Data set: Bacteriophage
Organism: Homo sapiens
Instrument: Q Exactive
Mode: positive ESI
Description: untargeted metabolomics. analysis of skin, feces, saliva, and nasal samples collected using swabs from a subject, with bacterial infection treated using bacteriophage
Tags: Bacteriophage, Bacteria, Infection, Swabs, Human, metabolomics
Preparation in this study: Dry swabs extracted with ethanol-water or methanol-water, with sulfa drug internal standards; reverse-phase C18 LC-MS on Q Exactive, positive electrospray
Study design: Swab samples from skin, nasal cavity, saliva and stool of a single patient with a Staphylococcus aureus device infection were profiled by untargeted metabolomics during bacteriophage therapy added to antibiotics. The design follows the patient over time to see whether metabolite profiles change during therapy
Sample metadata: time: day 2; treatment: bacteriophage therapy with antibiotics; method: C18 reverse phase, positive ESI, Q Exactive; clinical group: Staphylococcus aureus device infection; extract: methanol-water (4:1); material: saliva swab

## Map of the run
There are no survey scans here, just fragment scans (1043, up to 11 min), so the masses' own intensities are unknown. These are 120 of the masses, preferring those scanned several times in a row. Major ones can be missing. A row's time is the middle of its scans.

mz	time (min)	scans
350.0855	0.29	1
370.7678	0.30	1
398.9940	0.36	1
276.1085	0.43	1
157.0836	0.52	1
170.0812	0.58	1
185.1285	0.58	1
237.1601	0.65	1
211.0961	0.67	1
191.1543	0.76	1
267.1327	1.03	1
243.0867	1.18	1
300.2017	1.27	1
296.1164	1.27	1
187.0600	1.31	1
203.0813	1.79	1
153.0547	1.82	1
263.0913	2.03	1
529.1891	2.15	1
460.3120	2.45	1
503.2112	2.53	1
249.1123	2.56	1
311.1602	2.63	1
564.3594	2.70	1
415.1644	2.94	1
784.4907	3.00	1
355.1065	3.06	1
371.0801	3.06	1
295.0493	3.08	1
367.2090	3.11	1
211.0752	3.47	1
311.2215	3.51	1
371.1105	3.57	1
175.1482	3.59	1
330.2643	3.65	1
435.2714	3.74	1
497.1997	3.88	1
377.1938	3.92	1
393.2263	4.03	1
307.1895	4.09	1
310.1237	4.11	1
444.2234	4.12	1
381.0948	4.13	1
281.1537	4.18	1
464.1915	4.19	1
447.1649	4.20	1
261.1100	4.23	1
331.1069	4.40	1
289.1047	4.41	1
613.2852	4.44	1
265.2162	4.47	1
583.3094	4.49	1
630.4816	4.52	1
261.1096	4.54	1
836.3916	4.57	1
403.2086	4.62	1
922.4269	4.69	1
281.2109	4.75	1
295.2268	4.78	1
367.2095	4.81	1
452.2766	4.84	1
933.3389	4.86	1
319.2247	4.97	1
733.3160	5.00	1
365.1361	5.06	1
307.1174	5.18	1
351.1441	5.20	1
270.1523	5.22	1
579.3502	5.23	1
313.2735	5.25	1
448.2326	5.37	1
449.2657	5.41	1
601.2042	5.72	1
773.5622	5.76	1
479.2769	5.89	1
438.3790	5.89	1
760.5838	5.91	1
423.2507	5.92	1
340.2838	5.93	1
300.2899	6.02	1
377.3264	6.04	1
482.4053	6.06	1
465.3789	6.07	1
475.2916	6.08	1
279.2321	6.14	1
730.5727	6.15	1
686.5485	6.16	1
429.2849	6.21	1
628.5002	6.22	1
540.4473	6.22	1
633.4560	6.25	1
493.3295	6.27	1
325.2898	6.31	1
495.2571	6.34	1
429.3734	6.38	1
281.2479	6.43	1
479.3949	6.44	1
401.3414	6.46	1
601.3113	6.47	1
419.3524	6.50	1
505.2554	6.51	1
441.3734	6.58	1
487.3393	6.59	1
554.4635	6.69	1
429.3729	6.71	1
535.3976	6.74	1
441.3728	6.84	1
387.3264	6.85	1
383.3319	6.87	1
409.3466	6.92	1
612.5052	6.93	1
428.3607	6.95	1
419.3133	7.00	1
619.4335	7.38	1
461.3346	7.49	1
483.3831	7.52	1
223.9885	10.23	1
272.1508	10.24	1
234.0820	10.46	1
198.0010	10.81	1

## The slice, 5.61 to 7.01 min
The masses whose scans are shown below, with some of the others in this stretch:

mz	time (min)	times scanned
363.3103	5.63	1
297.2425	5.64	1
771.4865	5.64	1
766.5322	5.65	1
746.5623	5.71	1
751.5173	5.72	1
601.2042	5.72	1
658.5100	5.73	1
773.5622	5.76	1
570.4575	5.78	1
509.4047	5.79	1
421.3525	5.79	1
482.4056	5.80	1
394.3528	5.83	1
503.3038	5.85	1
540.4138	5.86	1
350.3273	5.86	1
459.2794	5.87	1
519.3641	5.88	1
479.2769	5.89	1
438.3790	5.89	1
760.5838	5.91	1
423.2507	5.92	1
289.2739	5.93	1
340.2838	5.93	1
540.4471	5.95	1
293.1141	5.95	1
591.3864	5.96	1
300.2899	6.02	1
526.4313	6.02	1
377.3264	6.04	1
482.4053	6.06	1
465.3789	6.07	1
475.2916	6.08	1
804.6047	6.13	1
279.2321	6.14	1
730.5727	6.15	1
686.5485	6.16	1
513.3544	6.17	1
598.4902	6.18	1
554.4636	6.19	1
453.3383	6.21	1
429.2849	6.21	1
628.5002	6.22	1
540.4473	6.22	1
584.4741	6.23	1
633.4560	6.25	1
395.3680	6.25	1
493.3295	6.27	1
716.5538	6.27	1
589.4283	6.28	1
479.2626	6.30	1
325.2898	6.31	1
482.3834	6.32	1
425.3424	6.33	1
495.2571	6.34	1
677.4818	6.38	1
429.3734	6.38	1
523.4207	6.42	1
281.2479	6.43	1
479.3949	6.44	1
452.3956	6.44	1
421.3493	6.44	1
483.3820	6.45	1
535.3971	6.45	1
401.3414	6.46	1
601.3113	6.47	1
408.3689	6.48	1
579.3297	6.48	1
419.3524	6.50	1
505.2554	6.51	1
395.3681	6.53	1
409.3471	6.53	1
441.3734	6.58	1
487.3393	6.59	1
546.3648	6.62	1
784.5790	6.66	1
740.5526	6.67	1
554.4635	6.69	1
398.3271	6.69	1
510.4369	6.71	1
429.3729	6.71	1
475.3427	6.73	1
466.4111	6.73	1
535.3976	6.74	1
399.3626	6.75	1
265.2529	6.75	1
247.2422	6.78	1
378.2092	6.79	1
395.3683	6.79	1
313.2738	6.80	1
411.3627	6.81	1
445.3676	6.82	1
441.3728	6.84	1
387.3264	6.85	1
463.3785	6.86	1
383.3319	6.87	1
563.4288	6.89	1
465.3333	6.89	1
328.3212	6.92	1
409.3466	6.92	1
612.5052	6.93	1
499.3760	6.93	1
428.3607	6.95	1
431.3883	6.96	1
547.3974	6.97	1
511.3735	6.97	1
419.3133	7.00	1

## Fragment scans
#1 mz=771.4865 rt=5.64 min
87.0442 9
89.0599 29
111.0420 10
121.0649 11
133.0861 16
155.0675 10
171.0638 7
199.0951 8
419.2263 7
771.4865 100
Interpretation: Likely formula C39H72O13 ([M+Na]+, ion C39H72NaO13+).
Peaks: 87.0442 C4H7O2+ | 89.0599 C4H9O2+ | 111.0420 C4H8NaO2+ | 121.0649 C8H9O+ | 133.0861 C6H13O3+ | 155.0675 C6H12NaO3+ | 171.0638 C6H12NaO4+ | 199.0951 C8H16NaO4+ | 419.2263 C18H36NaO9+ | 771.4865 C39H72NaO13+ (precursor)
Possible structures for C39H72O13 [M+Na]+ (probability): CCCCCCCCCc1ccc(OCCOCCOCCOCCOCCOCCOCCOCCOCCOCCOCCOCCO)cc1: 0.49 | other: 0.51

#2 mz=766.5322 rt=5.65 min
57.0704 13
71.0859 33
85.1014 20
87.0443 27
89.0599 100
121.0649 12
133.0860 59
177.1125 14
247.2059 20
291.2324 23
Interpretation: Comes out with scan 1, and the two masses fit one molecule, C39H72O13, as [M+Na]+ there and [M+NH4]+ here. Tentatively CCCCCCCCCc1ccc(OCCOCCOCCOCCOCCOCCOCCOCCOCCOCCOCCOCCO)cc1 or a related isomer (C39H72O13, [M+NH4]+).
Peaks: 57.0704 C4H9+ | 71.0859 C5H11+ | 85.1014 C6H13+ | 87.0443 C4H7O2+ | 89.0599 C4H9O2+ | 121.0649 C8H9O+ | 133.0860 C6H13O3+ | 177.1125 C8H17O4+ | 247.2059 C17H27O+ | 291.2324 C19H31O2+
Possible structures for C39H72O13 [M+NH4]+ (probability): CCCCCCCCCc1ccc(OCCOCCOCCOCCOCCOCCOCCOCCOCCOCCOCCOCCO)cc1: 0.33 | CCCCCCC(C)(C)c1ccc(OCCOCCOCCOCCOCCOCCOCCOCCOCCOCCOCCOCCO)cc1: 0.04 | other: 0.63

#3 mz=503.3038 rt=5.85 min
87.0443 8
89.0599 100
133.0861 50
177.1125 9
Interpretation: Tentatively undecaethylene glycol, OCCOCCOCCOCCOCCOCCOCCOCCOCCOCCOCCO (C22H46O12, [M+H]+).
Peaks: 87.0443 C4H7O2+ | 89.0599 C4H9O2+ | 133.0861 C6H13O3+ | 177.1125 C8H17O4+
Possible structures for C22H46O12 [M+H]+ (probability): undecaethylene glycol, OCCOCCOCCOCCOCCOCCOCCOCCOCCOCCOCCO: 0.57 | other: 0.43

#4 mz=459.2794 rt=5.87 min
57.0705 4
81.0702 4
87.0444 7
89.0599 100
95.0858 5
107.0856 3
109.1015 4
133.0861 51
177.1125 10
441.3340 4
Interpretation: [M+H]+ of C20H42O11, probably decaethylene glycol, OCCOCCOCCOCCOCCOCCOCCOCCOCCOCCO. Class: Organooxygen compounds.
Peaks: 87.0444 C4H7O2+ | 89.0599 C4H9O2+ from *CCOCCO | 95.0858 C7H11+ | 133.0861 C6H13O3+ from *CCOCCOCCO | 177.1125 C8H17O4+ from *CCOCCOCCOCCO
Possible structures for C20H42O11 [M+H]+ (probability): decaethylene glycol, OCCOCCOCCOCCOCCOCCOCCOCCOCCOCCO: 0.88 | other: 0.12

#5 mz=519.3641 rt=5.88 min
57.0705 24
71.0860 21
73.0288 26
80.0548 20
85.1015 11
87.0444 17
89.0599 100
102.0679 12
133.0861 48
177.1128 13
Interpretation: Formula candidates: C26H51N2O8+ 0.26. By mass alone: 133.0861 C6H13O3+, 89.0599 C4H9O2+, 87.0444 C4H7O2+, 85.1015 C6H13+, 73.0288 C3H5O2+, 71.0860 C5H11+, 57.0705 C4H9+. Often a marker: 133.0861 (polyethylene glycol unit), 89.0599 (polyethylene glycol unit); isomers are possible.

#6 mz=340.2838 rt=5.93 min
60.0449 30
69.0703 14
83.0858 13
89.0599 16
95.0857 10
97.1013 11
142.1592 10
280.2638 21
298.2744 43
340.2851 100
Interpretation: Likely formula C20H37NO3 ([M+H]+, ion C20H38NO3+).
Peaks: 60.0449 C2H6NO+ | 69.0703 C5H9+ | 83.0858 C6H11+ | 95.0857 C7H11+ | 97.1013 C7H13+ | 142.1592 C9H20N+ | 280.2638 C18H34NO+ | 298.2744 C18H36NO2+ | 340.2851 C20H38NO3+ (precursor)

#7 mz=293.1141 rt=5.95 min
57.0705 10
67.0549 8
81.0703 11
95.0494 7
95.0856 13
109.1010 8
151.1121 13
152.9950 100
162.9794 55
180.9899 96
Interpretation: Formula candidates: C12H22O6P+ 0.27. By mass alone: 151.1121 C10H15O+, 109.1010 C8H13+, 95.0856 C7H11+, 95.0494 C6H7O+, 81.0703 C6H9+, 67.0549 C5H7+, 57.0705 C4H9+.

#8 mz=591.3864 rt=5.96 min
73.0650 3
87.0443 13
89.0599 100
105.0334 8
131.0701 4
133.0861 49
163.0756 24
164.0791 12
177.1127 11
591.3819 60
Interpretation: Formula candidates: C29H55N2O10+ 0.14. By mass alone: 133.0861 C6H13O3+, 89.0599 C4H9O2+, 87.0443 C4H7O2+. Often a marker: 133.0861 (polyethylene glycol unit), 89.0599 (polyethylene glycol unit); isomers are possible.

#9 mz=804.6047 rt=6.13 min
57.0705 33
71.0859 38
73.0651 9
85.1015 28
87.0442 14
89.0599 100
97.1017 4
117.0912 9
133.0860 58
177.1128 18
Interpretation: Tentatively CCCCCCCCCCCCCCOCCOCCOCCOCCOCCOCCOCCOCCOCCOCCOCCOCCOCCO or a related isomer (C40H82O14, [M+NH4]+). Class: Organooxygen compounds.
Peaks: 57.0705 C4H9+ | 71.0859 C5H11+ | 73.0651 C4H9O+ | 85.1015 C6H13+ | 87.0442 C4H7O2+ | 89.0599 C4H9O2+ | 117.0912 C6H13O2+ | 133.0860 C6H13O3+ | 177.1128 C8H17O4+

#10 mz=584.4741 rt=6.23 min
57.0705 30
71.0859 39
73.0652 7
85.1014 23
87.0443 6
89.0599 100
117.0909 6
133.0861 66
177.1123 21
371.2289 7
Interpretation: Tentatively CCCCCCCCCCCCCCOCCOCCOCCOCCOCCOCCOCCOCCO or a related isomer (C30H62O9, [M+NH4]+). Class: Organooxygen compounds.
Peaks: 57.0705 C4H9+ | 71.0859 C5H11+ | 73.0652 C4H9O+ | 85.1014 C6H13+ | 87.0443 C4H7O2+ | 89.0599 C4H9O2+ | 117.0909 C6H13O2+ | 133.0861 C6H13O3+ | 177.1123 C8H17O4+ | 371.2289 C16H35O9+

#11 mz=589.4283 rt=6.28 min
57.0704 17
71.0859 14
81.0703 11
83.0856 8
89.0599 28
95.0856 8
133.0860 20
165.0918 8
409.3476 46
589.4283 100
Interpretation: Elutes with scan 10, and the two masses fit one molecule, C30H62O9, as [M+NH4]+ there and [M+Na]+ here. So this ion is probably C30H62NaO9+.
Peaks: 57.0704 C4H9+ | 71.0859 C5H11+ | 81.0703 C6H9+ | 83.0856 C6H11+ | 89.0599 C4H9O2+ | 95.0856 C7H11+ | 133.0860 C6H13O3+ | 165.0918 C10H13O2+ | 589.4283 C30H62NaO9+ (precursor)

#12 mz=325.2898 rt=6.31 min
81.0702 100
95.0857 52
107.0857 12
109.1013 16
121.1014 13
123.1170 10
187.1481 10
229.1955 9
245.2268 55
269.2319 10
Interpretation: Formula candidates: C24H37+ 0.56. If C24H37+: fragments: 245.2268 C18H29+, 229.1955 C17H25+, 187.1481 C14H19+, 123.1170 C9H15+, 121.1014 C9H13+, 109.1013 C8H13+, 107.0857 C8H11+, 95.0857 C7H11+, 81.0702 C6H9+.

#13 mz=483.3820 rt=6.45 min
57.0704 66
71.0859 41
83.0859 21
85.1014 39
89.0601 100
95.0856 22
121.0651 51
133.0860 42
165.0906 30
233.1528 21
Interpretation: By mass alone: 133.0860 C6H13O3+, 121.0651 C8H9O+, 95.0856 C7H11+, 89.0601 C4H9O2+, 85.1014 C6H13+, 83.0859 C6H11+, 71.0859 C5H11+, 57.0704 C4H9+. Often a marker: 133.0860 (polyethylene glycol unit), 89.0601 (polyethylene glycol unit); isomers are possible.

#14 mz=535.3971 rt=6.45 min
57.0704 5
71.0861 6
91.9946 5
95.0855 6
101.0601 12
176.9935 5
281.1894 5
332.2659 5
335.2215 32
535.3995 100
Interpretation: By mass alone: 101.0601 C5H9O2+, 95.0855 C7H11+, 71.0861 C5H11+, 57.0704 C4H9+.

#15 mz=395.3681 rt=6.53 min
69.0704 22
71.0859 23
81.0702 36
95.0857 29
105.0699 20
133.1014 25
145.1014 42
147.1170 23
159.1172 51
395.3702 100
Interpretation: Formula candidates: C29H47+ 0.78. If C29H47+: fragments: 159.1172 C12H15+, 147.1170 C11H15+, 145.1014 C11H13+, 133.1014 C10H13+, 105.0699 C8H9+, 95.0857 C7H11+, 81.0702 C6H9+, 71.0859 C5H11+, 69.0704 C5H9+.

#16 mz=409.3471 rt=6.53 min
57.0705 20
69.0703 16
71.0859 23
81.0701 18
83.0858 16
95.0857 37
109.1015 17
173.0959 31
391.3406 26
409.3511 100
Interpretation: By mass alone: 109.1015 C8H13+, 95.0857 C7H11+, 83.0858 C6H11+, 81.0701 C6H9+, 71.0859 C5H11+, 69.0703 C5H9+, 57.0705 C4H9+.

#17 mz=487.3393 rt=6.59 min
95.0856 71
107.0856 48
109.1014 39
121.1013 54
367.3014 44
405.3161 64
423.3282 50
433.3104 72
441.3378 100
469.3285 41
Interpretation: Tentative composition C28H48NaO5+. Another ion of the same compound would help confirm this.
Peaks: 95.0856 C7H11+ | 107.0856 C8H11+ | 109.1014 C8H13+ | 121.1013 C9H13+ | 367.3014 C26H39O+ | 469.3285 C28H46NaO4+

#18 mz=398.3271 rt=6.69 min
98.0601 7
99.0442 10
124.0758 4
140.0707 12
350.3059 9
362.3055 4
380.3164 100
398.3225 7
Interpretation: Ion formula C23H44NO4+; adduct and structure open.
Peaks: 98.0601 C5H8NO+ | 99.0442 C5H7O2+ | 124.0758 C7H10NO+ | 140.0707 C7H10NO2+ | 350.3059 C22H40NO2+ | 362.3055 C23H40NO2+ | 380.3164 C23H42NO3+ | 398.3225 C23H44NO4+ (precursor)

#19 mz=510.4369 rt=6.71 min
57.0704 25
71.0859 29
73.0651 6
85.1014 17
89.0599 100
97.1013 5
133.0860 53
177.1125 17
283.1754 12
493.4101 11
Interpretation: Likely formula C27H56O7 ([M+NH4]+, ion C27H60NO7+).
Peaks: 57.0704 C4H9+ | 71.0859 C5H11+ | 73.0651 C4H9O+ | 85.1014 C6H13+ | 97.1013 C7H13+ | 283.1754 C12H27O7+ | 493.4101 C27H57O7+
Possible structures for C27H56O7 [M+NH4]+ (probability): CCCCCCCCCCCCCCCOCCOCCOCCOCCOCCOCCO: 0.53 | other: 0.47

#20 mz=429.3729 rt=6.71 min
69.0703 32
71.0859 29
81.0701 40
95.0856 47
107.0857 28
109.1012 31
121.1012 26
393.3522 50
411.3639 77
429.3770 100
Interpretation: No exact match. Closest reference: cholestan-6-oxo-3,5-diol (LMST01010126), CC(C)CCCC(C)C1CCC2C3CC(=O)C4(O)CC(O)CCC4(C)C3CCC12C ([M+H-H2O]+ 401.3414), shifted by +28.0313 (+C2H4). (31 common, 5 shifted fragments) Ion formula C29H49O2+. The link is tentative.
Peaks: 69.0703 C5H9+ | 71.0859 C5H11+ | 81.0701 C6H9+ | 95.0856 C7H11+ | 107.0857 C8H11+ | 109.1012 C8H13+ | 121.1012 C9H13+ | 393.3522 C29H45+ | 411.3639 C29H47O+ | 429.3770 C29H49O2+ (precursor)

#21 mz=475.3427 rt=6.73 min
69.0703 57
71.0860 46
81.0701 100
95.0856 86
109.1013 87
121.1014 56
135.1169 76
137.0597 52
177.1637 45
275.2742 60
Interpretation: Tentative composition C29H47O5+. Another ion of the same compound would help confirm this.
Peaks: 69.0703 C5H9+ | 71.0860 C5H11+ | 81.0701 C6H9+ | 95.0856 C7H11+ | 109.1013 C8H13+ | 121.1014 C9H13+ | 135.1169 C10H15+ | 137.0597 C8H9O2+ | 177.1637 C13H21+ | 275.2742 C20H35+

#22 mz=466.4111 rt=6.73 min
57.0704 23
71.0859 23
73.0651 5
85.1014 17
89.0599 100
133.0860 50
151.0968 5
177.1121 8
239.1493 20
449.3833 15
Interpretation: Likely formula C25H52O6 ([M+NH4]+, ion C25H56NO6+). Class: Organooxygen compounds.
Peaks: 57.0704 C4H9+ | 71.0859 C5H11+ | 73.0651 C4H9O+ | 85.1014 C6H13+ | 151.0968 C6H15O4+ | 239.1493 C10H23O6+ | 449.3833 C25H53O6+

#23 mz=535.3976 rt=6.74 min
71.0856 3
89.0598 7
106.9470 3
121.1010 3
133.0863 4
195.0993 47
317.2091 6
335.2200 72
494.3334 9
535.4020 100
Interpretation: Formula candidates: C30H56NaO6+ 0.10. By mass alone: 133.0863 C6H13O3+, 89.0598 C4H9O2+.

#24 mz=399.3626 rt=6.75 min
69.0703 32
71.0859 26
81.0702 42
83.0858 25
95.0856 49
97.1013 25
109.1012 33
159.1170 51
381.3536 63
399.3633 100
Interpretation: Ion formula C28H47O+; adduct and structure open. Class: Steroids and steroid derivatives.
Peaks: 69.0703 C5H9+ | 71.0859 C5H11+ | 81.0702 C6H9+ | 83.0858 C6H11+ | 95.0856 C7H11+ | 97.1013 C7H13+ | 109.1012 C8H13+ | 159.1170 C12H15+ | 399.3633 C28H47O+ (precursor)

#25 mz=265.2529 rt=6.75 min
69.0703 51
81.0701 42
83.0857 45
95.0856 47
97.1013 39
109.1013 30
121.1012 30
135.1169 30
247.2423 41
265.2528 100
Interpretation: Ion formula C18H33O+; adduct and structure open. Class: Fatty Acyls.
Peaks: 69.0703 C5H9+ | 81.0701 C6H9+ | 83.0857 C6H11+ | 95.0856 C7H11+ | 97.1013 C7H13+ | 109.1013 C8H13+ | 121.1012 C9H13+ | 135.1169 C10H15+ | 247.2423 C18H31+ | 265.2528 C18H33O+ (precursor)

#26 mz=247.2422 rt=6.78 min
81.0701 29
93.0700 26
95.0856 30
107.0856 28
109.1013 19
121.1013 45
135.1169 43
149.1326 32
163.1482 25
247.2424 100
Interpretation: Ion formula C18H31+; adduct and structure open.
Peaks: 81.0701 C6H9+ | 93.0700 C7H9+ | 95.0856 C7H11+ | 107.0856 C8H11+ | 109.1013 C8H13+ | 121.1013 C9H13+ | 135.1169 C10H15+ | 149.1326 C11H17+ | 163.1482 C12H19+ | 247.2424 C18H31+ (precursor)

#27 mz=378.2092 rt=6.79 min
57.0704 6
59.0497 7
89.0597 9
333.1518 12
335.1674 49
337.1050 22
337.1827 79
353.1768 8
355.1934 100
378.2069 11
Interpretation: Mass differences fit C2H7N to 333.1518. By mass alone: 89.0597 C4H9O2+, 59.0497 C3H7O+, 57.0704 C4H9+.

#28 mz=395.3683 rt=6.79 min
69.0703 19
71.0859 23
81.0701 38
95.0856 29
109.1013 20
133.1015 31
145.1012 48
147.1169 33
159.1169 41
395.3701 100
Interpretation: Formula candidates: C29H47+ 0.75. If C29H47+: fragments: 159.1169 C12H15+, 147.1169 C11H15+, 145.1012 C11H13+, 133.1015 C10H13+, 109.1013 C8H13+, 95.0856 C7H11+, 81.0701 C6H9+, 71.0859 C5H11+, 69.0703 C5H9+.

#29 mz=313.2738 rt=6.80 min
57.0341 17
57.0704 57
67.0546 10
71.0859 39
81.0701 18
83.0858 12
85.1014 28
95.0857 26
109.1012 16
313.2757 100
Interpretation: Ion formula C19H37O3+; adduct and structure open. Class: Glycerolipids.
Peaks: 57.0341 C3H5O+ | 57.0704 C4H9+ | 67.0546 C5H7+ | 71.0859 C5H11+ | 81.0701 C6H9+ | 83.0858 C6H11+ | 85.1014 C6H13+ | 95.0857 C7H11+ | 109.1012 C8H13+ | 313.2757 C19H37O3+ (precursor)

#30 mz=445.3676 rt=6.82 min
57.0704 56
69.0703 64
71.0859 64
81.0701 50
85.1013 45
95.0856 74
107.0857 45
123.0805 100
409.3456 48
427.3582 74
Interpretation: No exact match. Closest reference: cholestan-6-oxo-3,5-diol (LMST01010126), CC(C)CCCC(C)C1CCC2C3CC(=O)C4(O)CC(O)CCC4(C)C3CCC12C ([M+H-H2O]+ 401.3414), shifted by +44.0262 (+C2H4O). (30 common, 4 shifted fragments) Ion formula C29H49O3+. The scaffold is a hypothesis.
Peaks: 57.0704 C4H9+ | 69.0703 C5H9+ | 71.0859 C5H11+ | 81.0701 C6H9+ | 95.0856 C7H11+ | 107.0857 C8H11+ | 409.3456 C29H45O+ | 427.3582 C29H47O2+

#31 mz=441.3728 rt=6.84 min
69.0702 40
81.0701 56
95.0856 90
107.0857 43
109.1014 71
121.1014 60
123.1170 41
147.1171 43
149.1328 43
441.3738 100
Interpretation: Ion formula C30H49O2+; adduct and structure open. Class: Prenol lipids.
Peaks: 69.0702 C5H9+ | 81.0701 C6H9+ | 95.0856 C7H11+ | 107.0857 C8H11+ | 109.1014 C8H13+ | 121.1014 C9H13+ | 123.1170 C9H15+ | 147.1171 C11H15+ | 149.1328 C11H17+ | 441.3738 C30H49O2+ (precursor)
Possible structures for C30H48O2 [M+H]+ (probability): allobetulone, CC1(C)CCC23CCC4(C)C(CCC5C6(C)CCC(=O)C(C)(C)C6CCC54C)C2C1OC3: 0.08 | Betulinaldehyde, C=C(C)C1CCC2(C=O)CCC3(C)C(CCC4C5(C)CCC(O)C(C)(C)C5CCC43C)C12: 0.04 | CC1(C)CCC23CCC4(C)C(CCC5C6(C)C(=O)CCC(C)(C)C6CCC54C)C2C1OC3: 0.04 | C=C(C=O)C1CCC2(C)CCC3(C)C(CCC4C5(C)CCC(O)C(C)(C)C5CCC43C)C12: 0.03 | other: 0.81

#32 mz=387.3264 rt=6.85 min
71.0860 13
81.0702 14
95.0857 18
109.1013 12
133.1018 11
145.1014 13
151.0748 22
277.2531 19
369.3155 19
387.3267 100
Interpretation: Ion formula C26H43O2+; adduct and structure open.
Peaks: 71.0860 C5H11+ | 81.0702 C6H9+ | 95.0857 C7H11+ | 109.1013 C8H13+ | 133.1018 C10H13+ | 145.1014 C11H13+ | 151.0748 C9H11O2+ | 277.2531 C19H33O+ | 369.3155 C26H41O+ | 387.3267 C26H43O2+ (precursor)

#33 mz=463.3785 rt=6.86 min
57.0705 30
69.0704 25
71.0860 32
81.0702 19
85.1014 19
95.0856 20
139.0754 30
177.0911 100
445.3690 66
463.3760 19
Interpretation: Ion formula C29H51O4+; adduct and structure open.
Peaks: 57.0705 C4H9+ | 69.0704 C5H9+ | 71.0860 C5H11+ | 81.0702 C6H9+ | 85.1014 C6H13+ | 95.0856 C7H11+ | 139.0754 C8H11O2+ | 177.0911 C11H13O2+ | 445.3690 C29H49O3+ | 463.3760 C29H51O4+ (precursor)

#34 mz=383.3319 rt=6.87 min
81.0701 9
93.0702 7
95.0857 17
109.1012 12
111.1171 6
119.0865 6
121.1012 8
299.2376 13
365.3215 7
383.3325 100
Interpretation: Tentative composition C27H43O+.
Peaks: 81.0701 C6H9+ | 93.0702 C7H9+ | 95.0857 C7H11+ | 109.1012 C8H13+ | 111.1171 C8H15+ | 119.0865 C9H11+ | 121.1012 C9H13+ | 299.2376 C21H31O+ | 365.3215 C27H41+ | 383.3325 C27H43O+ (precursor)

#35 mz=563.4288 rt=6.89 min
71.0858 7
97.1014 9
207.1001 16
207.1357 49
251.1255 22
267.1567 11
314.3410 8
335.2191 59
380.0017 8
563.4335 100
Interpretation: Formula candidates: C32H60NaO6+ 0.19. By mass alone: 97.1014 C7H13+, 71.0858 C5H11+.

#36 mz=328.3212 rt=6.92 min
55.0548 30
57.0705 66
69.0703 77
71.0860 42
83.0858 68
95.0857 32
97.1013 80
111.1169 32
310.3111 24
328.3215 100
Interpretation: Ion formula C20H42NO2+; adduct and structure open.
Peaks: 55.0548 C4H7+ | 57.0705 C4H9+ | 69.0703 C5H9+ | 71.0860 C5H11+ | 83.0858 C6H11+ | 95.0857 C7H11+ | 97.1013 C7H13+ | 111.1169 C8H15+ | 310.3111 C20H40NO+ | 328.3215 C20H42NO2+ (precursor)

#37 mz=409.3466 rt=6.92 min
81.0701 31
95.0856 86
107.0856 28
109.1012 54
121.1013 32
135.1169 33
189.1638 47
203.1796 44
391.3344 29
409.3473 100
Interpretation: Ion formula C29H45O+; adduct and structure open.
Peaks: 81.0701 C6H9+ | 95.0856 C7H11+ | 107.0856 C8H11+ | 109.1012 C8H13+ | 121.1013 C9H13+ | 135.1169 C10H15+ | 189.1638 C14H21+ | 203.1796 C15H23+ | 409.3473 C29H45O+ (precursor)

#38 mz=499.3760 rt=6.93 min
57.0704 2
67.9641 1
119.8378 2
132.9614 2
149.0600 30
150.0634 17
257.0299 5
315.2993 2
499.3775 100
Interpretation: Ion formula C30H52NaO4+; adduct and structure open. Another ion of the same compound would help confirm this.
Peaks: 57.0704 C4H9+ | 149.0600 C9H9O2+ | 499.3775 C30H52NaO4+ (precursor)

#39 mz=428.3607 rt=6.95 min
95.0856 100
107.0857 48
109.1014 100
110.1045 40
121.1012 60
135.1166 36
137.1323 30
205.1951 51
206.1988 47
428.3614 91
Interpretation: Ion formula C29H47O2+; adduct and structure open. What was isolated is the M+1 isotope of that ion.

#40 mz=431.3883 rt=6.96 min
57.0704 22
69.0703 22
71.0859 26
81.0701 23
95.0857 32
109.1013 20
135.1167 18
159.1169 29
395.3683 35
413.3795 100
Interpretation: Likely formula C29H50O2 ([M+H]+, ion C29H51O2+). Class: Steroids and steroid derivatives.
Peaks: 57.0704 C4H9+ | 69.0703 C5H9+ | 71.0859 C5H11+ | 81.0701 C6H9+ | 95.0857 C7H11+ | 109.1013 C8H13+ | 135.1167 C10H15+ | 159.1169 C12H15+ | 395.3683 C29H47+ | 413.3795 C29H49O+
Possible structures for C29H50O2 [M+H]+ (probability): Stigmast-4-ene-3,6-diol, CCC(CCC(C)C1CCC2C3CC(O)C4=CC(O)CCC4(C)C3CCC12C)C(C)C: 0.19 | CCC(CCC(C)C1CCC2C3CC4OC45CC(O)CCC5(C)C3CCC12C)C(C)C: 0.04 | 24-Ethylcholest-14-ene-3,16-diol, CCC(CCC(C)C1C(O)C=C2C3CCC4CC(O)CCC4(C)C3CCC21C)C(C)C: 0.04 | other: 0.73

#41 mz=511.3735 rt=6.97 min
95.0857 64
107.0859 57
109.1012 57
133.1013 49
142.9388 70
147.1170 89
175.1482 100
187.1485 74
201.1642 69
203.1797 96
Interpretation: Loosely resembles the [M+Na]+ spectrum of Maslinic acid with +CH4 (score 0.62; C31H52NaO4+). Formula candidates: C28H51N2O6+ 0.41. By mass alone: 147.1170 C11H15+, 133.1013 C10H13+, 109.1012 C8H13+, 107.0859 C8H11+, 95.0857 C7H11+.

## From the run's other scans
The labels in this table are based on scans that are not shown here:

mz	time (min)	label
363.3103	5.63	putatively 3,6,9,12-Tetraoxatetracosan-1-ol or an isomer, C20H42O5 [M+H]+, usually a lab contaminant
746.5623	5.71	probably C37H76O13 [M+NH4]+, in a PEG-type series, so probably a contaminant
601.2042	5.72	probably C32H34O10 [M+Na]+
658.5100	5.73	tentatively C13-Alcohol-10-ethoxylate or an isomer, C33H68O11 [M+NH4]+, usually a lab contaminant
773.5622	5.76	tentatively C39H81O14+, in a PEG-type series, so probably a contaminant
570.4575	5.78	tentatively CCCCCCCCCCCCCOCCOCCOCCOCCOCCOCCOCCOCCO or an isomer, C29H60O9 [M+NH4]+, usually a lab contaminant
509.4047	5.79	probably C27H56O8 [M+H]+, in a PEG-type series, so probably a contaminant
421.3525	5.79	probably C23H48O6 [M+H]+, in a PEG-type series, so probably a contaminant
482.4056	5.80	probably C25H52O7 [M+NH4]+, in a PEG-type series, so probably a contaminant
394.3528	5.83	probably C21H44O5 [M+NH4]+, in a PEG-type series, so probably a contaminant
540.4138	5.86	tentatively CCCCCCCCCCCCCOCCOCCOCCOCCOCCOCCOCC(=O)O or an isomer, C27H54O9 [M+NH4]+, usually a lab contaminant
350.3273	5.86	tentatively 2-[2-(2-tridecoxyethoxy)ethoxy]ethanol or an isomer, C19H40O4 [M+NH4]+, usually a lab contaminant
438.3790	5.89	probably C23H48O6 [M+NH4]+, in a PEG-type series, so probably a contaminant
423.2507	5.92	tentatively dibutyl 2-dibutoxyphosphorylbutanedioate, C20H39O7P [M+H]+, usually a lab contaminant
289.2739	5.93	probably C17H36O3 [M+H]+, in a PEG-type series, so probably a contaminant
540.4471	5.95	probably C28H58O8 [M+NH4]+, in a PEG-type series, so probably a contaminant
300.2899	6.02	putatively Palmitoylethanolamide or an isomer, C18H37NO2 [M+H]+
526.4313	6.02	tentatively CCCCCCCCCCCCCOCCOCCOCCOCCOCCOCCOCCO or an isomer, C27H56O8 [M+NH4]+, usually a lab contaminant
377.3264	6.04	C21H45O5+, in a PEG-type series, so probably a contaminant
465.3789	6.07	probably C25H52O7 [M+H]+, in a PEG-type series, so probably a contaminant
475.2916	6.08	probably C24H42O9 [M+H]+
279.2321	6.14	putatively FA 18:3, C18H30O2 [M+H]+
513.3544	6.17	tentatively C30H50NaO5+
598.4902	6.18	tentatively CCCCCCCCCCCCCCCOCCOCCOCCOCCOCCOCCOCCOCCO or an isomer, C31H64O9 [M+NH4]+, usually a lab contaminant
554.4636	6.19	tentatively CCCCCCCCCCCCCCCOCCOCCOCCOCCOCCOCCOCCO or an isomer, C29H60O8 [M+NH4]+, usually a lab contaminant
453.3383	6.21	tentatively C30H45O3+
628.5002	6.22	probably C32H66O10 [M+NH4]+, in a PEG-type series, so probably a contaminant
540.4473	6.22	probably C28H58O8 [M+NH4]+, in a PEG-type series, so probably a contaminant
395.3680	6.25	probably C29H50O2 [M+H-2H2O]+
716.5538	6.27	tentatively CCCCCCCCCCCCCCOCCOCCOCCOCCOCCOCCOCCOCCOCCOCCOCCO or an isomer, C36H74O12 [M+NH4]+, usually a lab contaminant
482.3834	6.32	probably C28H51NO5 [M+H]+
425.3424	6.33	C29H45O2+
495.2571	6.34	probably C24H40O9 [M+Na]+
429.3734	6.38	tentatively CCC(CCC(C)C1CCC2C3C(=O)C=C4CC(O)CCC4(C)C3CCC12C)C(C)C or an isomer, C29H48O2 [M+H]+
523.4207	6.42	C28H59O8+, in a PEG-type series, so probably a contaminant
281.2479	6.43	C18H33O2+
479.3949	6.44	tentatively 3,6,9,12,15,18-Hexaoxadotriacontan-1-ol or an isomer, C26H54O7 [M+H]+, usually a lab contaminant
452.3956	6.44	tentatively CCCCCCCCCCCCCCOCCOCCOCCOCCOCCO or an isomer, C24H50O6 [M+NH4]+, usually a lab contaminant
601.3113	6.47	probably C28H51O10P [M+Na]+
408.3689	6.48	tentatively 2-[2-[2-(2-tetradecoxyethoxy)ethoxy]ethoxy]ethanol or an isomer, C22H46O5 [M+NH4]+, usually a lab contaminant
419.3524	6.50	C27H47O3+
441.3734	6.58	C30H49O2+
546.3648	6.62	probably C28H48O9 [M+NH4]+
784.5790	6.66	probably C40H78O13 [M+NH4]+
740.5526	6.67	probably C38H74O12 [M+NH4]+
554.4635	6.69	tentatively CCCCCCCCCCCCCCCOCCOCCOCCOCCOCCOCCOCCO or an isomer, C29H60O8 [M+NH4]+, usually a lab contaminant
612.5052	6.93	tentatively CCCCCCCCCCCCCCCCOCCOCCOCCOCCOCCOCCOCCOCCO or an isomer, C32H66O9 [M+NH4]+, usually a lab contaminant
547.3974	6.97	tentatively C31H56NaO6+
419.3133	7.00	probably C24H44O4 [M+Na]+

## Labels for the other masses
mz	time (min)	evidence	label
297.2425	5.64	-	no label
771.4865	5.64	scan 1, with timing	probably [M+Na]+ of the molecule that gives 766.5322 (C39H72O13), usually a lab contaminant
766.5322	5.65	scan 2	tentatively CCCCCCCCCc1ccc(OCCOCCOCCOCCOCCOCCOCCOCCOCCOCCOCCOCCO)cc1 or an isomer, C39H72O13 [M+NH4]+, usually a lab contaminant
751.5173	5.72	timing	probably [M+Na]+ of the molecule that gives 746.5623 (C37H76O13), in a PEG-type series, so probably a contaminant
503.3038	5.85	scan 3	tentatively undecaethylene glycol, C22H46O12 [M+H]+, usually a lab contaminant
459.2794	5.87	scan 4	likely decaethylene glycol, C20H42O11 [M+H]+, usually a lab contaminant
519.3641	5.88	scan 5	no label
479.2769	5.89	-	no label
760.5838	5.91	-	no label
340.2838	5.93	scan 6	probably C20H37NO3 [M+H]+
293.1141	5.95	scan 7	no label
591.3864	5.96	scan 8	no label
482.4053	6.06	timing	probably [M+NH4]+ of the molecule that gives 465.3789 (C25H52O7), in a PEG-type series, so probably a contaminant
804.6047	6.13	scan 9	tentatively CCCCCCCCCCCCCCOCCOCCOCCOCCOCCOCCOCCOCCOCCOCCOCCOCCOCCO or an isomer, C40H82O14 [M+NH4]+, usually a lab contaminant
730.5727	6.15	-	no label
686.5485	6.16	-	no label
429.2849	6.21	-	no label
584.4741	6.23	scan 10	tentatively CCCCCCCCCCCCCCOCCOCCOCCOCCOCCOCCOCCOCCO or an isomer, C30H62O9 [M+NH4]+, usually a lab contaminant
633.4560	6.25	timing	probably [M+Na]+ of the molecule that gives 628.5002 (C32H66O10), in a PEG-type series, so probably a contaminant
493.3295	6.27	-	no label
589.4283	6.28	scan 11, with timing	probably [M+Na]+ of the molecule that gives 584.4741 (tentatively CCCCCCCCCCCCCCOCCOCCOCCOCCOCCOCCOCCOCCO or an isomer), usually a lab contaminant
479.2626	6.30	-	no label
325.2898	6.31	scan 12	no label
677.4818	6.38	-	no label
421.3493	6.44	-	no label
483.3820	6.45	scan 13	no label
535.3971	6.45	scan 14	no label
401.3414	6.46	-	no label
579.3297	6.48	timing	probably [M+H]+ of the molecule that gives 601.3113 (C28H51O10P)
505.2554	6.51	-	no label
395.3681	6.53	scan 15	no label
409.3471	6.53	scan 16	no label
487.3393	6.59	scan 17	tentatively C28H48NaO5+
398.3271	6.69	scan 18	C23H44NO4+
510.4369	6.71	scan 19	probably C27H56O7 [M+NH4]+
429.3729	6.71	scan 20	C29H49O2+
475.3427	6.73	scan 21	tentatively C29H47O5+
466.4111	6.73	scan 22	probably C25H52O6 [M+NH4]+
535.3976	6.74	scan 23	no label
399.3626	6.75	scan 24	C28H47O+
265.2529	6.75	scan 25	C18H33O+
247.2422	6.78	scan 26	C18H31+
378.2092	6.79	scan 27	no label
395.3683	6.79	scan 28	no label
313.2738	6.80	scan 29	C19H37O3+
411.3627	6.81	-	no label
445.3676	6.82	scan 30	C29H49O3+
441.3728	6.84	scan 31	C30H49O2+
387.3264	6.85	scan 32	C26H43O2+
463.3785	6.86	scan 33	C29H51O4+
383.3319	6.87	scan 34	tentatively C27H43O+
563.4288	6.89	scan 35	no label
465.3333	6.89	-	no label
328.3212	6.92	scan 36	C20H42NO2+
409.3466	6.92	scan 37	C29H45O+
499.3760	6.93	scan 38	probably C30H52NaO4+
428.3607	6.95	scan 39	perhaps an isotope peak of C29H47O2+
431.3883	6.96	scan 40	probably C29H50O2 [M+H]+
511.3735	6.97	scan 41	no label

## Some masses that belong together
- At 5.65 min, 2 masses probably come from one molecule, tentatively CCCCCCCCCc1ccc(OCCOCCOCCOCCOCCOCCOCCOCCOCCOCCOCCOCCO)cc1 or an isomer (C39H72O13), usually a lab contaminant: 766.5322 [M+NH4]+ and 771.4865 [M+Na]+.
- At 5.71 min, 2 masses probably come from one molecule, C37H76O13, in a PEG-type series, so probably a contaminant: 746.5623 [M+NH4]+ and 751.5173 [M+Na]+.
- At 6.07 min, 2 masses probably come from one molecule, C25H52O7, in a PEG-type series, so probably a contaminant: 465.3789 [M+H]+ and 482.4053 [M+NH4]+.
- At 6.22 min, 2 masses probably come from one molecule, C32H66O10, in a PEG-type series, so probably a contaminant: 628.5002 [M+NH4]+ and 633.4560 [M+Na]+.
- At 6.23 min, 2 masses probably come from one molecule, tentatively CCCCCCCCCCCCCCOCCOCCOCCOCCOCCOCCOCCOCCO or an isomer (C30H62O9), usually a lab contaminant: 584.4741 [M+NH4]+ and 589.4283 [M+Na]+.
- At 6.47 min, 2 masses probably come from one molecule, C28H51O10P: 601.3113 [M+Na]+ and 579.3297 [M+H]+.